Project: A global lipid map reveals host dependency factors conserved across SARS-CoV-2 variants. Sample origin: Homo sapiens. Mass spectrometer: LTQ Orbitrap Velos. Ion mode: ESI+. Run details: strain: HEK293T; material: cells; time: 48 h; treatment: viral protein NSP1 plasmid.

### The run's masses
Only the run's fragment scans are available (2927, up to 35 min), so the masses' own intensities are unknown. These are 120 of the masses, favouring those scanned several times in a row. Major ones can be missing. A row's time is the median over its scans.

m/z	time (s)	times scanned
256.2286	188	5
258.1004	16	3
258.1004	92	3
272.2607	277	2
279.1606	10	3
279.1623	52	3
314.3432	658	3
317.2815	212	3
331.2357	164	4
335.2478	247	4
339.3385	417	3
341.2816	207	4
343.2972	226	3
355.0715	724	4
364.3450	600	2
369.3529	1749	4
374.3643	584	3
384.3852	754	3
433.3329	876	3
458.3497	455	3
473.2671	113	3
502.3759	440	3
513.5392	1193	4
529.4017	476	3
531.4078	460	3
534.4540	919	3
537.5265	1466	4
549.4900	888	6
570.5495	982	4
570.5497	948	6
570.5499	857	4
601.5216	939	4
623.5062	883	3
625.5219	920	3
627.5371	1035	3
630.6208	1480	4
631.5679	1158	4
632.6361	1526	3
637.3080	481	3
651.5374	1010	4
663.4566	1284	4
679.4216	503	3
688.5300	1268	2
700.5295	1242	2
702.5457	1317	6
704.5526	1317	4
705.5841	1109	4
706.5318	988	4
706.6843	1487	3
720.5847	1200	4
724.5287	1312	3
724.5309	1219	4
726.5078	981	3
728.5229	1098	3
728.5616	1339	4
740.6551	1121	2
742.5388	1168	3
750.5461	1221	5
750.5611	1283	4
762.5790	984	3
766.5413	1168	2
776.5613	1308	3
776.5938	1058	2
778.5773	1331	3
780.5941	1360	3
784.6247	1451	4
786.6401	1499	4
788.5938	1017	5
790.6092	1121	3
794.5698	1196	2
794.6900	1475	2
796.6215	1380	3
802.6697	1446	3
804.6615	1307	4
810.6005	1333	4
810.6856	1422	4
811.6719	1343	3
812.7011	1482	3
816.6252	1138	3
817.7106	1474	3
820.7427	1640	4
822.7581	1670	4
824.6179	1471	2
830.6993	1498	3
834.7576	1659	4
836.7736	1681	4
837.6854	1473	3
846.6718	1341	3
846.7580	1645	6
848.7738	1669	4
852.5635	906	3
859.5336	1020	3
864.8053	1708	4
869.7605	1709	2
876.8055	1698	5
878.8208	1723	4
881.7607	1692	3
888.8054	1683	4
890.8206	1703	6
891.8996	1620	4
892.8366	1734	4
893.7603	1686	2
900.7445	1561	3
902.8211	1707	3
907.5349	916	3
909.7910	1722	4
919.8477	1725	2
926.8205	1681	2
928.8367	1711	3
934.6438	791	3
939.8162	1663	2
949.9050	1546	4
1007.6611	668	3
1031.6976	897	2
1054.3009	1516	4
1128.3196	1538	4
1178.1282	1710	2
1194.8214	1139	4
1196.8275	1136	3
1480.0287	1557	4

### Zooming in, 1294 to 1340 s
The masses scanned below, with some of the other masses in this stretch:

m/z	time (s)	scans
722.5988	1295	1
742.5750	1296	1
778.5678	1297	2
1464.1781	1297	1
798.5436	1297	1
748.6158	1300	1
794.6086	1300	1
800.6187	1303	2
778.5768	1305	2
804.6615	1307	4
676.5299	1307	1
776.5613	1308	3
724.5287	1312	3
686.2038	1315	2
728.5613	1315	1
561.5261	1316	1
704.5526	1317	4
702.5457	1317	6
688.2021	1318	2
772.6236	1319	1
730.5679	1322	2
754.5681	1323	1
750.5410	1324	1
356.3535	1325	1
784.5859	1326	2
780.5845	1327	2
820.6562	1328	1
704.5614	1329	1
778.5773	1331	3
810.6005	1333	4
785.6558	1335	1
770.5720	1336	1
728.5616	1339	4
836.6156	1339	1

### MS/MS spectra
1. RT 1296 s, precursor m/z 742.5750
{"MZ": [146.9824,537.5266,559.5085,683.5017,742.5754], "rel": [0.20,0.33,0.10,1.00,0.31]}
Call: Likely formula C40H82NO7P ([M+Na]+, ion C40H82NNaO7P+).
Annotated peaks:
  742.5754: C40H82NNaO7P+ (precursor)
  683.5017: C37H73NaO7P+ (C3H9N lost)
  559.5085: C35H68NaO3+ (C5H14NO4P lost)
  537.5266: C35H69O3+
  146.9824: C2H5NaO4P+

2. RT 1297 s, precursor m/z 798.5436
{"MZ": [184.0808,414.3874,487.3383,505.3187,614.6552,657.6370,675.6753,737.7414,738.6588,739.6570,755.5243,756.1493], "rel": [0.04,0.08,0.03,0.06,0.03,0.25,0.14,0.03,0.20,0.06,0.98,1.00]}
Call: The ion is C45H78NNaO7P+. A better scan would help confirm this. Much of the strong signal is not assigned to this ion.

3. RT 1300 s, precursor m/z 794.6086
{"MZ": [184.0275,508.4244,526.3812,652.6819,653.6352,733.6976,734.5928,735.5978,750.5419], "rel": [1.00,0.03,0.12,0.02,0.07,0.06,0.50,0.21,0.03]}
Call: Tentative composition C46H85NO7P+. A better scan would help confirm this.

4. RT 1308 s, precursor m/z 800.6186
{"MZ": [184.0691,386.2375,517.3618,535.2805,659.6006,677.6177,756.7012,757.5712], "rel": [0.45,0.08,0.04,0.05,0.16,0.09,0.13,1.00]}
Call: The ion is C45H87NO8P+.

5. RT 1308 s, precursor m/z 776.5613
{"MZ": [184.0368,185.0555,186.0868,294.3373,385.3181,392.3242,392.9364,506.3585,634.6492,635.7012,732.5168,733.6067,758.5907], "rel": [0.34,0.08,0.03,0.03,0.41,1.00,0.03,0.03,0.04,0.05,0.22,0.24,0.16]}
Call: Tentative composition C45H79NO7P+. A better scan would help confirm this. Much of the strong signal is not assigned to this ion.

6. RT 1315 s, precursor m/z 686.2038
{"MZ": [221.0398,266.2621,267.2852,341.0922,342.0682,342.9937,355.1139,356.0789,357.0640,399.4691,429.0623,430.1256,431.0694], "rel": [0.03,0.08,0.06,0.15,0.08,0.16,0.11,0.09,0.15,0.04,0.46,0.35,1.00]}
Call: Likely siloxane background ion. A better scan would help confirm this.

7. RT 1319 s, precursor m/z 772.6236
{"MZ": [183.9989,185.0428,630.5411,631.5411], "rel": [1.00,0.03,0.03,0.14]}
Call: Tentative composition C44H87NO7P+.

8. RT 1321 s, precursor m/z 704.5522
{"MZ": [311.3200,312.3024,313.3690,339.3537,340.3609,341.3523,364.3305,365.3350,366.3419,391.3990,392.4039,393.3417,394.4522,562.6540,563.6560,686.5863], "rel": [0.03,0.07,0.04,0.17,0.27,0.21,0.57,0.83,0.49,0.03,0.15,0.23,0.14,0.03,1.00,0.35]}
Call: Tentative composition C39H77NO7P+. The selected precursor is its M+2 isotope peak.

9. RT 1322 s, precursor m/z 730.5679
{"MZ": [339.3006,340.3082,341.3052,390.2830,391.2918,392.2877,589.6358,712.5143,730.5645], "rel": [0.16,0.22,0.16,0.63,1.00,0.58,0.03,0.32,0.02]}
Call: Tentative composition C41H79NO7P+. The selected precursor is its M+2 isotope peak.

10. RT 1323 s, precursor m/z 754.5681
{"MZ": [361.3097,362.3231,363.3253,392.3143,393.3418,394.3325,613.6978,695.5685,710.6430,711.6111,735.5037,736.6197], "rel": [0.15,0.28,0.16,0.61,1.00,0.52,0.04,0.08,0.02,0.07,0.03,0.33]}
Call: Tentative composition C43H79NO7P+. The selected precursor is its M+2 isotope peak.

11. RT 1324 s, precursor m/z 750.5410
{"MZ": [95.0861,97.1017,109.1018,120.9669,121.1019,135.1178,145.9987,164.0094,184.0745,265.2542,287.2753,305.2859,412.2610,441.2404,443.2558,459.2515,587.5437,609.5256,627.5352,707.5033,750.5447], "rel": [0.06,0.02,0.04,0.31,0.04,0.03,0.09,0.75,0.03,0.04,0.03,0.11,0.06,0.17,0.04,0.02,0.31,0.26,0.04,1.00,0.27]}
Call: Tentatively the lipid PE O-36:3 (C41H78NO7P, [M+Na]+). This ion alone may not settle the call.
Annotated peaks:
  750.5447: C41H78NNaO7P+ (precursor)
  707.5033: C39H73NaO7P+ (C2H5N lost)
  587.5437: C39H71O3+ (C2H7NNaO4P lost)
  412.2610: C20H40NNaO4P+
  305.2859: C21H37O+
  164.0094: C2H8NNaO4P+
  145.9987: C2H6NNaO3P+
  95.0861: C7H11+

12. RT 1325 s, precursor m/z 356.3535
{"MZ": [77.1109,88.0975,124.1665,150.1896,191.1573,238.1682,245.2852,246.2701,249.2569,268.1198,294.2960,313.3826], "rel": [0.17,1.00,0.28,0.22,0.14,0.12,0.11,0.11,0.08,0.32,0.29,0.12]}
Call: Tentative composition C22H46NO2+. Much of the strong signal is not assigned to this ion.

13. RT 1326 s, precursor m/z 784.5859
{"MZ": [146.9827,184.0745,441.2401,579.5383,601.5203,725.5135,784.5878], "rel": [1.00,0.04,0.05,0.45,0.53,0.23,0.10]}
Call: Tentative composition C42H84NNaO8P+. Class: Glycerophospholipids.
Annotated peaks:
  784.5878: C42H84NNaO8P+ (precursor)
  725.5135: C39H75NaO8P+ (C3H9N lost)
  579.5383: C37H71O4+
  441.2401: C21H39NaO6P+
  146.9827: C2H5NaO4P+

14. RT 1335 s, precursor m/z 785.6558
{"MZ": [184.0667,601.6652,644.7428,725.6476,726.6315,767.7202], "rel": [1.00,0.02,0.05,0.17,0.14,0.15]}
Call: Tentative composition C45H90N2O6P+. A better scan would help confirm this. Much of the strong signal is not assigned to this ion.

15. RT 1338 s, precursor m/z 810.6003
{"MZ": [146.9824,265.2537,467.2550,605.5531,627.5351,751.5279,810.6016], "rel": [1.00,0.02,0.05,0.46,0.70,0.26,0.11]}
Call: Tentative composition C44H86NNaO8P+. A better scan would help confirm this.
Annotated peaks:
  810.6016: C44H86NNaO8P+ (precursor)
  751.5279: C41H77NaO8P+ (C3H9N lost)
  627.5351: C39H72NaO4+ (C5H14NO4P lost)
  467.2550: C23H41NaO6P+
  146.9824: C2H5NaO4P+

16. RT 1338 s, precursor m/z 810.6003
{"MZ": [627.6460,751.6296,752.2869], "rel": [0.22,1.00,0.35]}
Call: Tentative composition C44H86NNaO8P+. A better scan would help confirm this.

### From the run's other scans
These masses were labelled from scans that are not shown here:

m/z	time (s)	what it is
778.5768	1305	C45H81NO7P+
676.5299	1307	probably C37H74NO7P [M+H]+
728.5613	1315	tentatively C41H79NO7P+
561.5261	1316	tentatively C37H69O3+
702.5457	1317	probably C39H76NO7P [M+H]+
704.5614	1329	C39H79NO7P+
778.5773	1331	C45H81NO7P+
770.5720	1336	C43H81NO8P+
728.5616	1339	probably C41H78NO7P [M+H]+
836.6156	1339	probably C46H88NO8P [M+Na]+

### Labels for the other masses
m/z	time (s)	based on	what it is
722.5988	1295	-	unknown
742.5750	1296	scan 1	probably C40H82NO7P [M+Na]+
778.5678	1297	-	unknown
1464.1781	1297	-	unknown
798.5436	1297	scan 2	probably C45H78NNaO7P+ (the spectrum may be mixed)
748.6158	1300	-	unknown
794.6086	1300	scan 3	tentatively C46H85NO7P+
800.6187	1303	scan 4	probably C45H87NO8P+
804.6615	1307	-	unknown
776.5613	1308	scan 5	tentatively C45H79NO7P+ (the spectrum may be mixed)
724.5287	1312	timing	probably [M+Na]+ of the molecule that gives 702.5457 (C39H76NO7P)
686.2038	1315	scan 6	probably a siloxane background ion
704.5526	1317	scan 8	perhaps an isotope peak of C39H77NO7P+
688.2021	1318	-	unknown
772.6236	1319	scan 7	tentatively C44H87NO7P+
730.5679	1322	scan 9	perhaps an isotope peak of C41H79NO7P+
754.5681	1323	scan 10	perhaps an isotope peak of C43H79NO7P+
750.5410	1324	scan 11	tentatively PE O-36:3, C41H78NO7P [M+Na]+
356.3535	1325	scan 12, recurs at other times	tentatively C22H46NO2+ (the spectrum may be mixed) (perhaps background, or a peak's tail)
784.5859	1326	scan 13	tentatively C42H84NNaO8P+
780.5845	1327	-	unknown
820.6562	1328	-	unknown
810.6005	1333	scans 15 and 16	tentatively C44H86NNaO8P+
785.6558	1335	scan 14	tentatively C45H90N2O6P+ (the spectrum may be mixed)

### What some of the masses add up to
- At 1317 s, 2 masses probably come from one molecule, C39H76NO7P: 702.5457 [M+H]+ and 724.5287 [M+Na]+.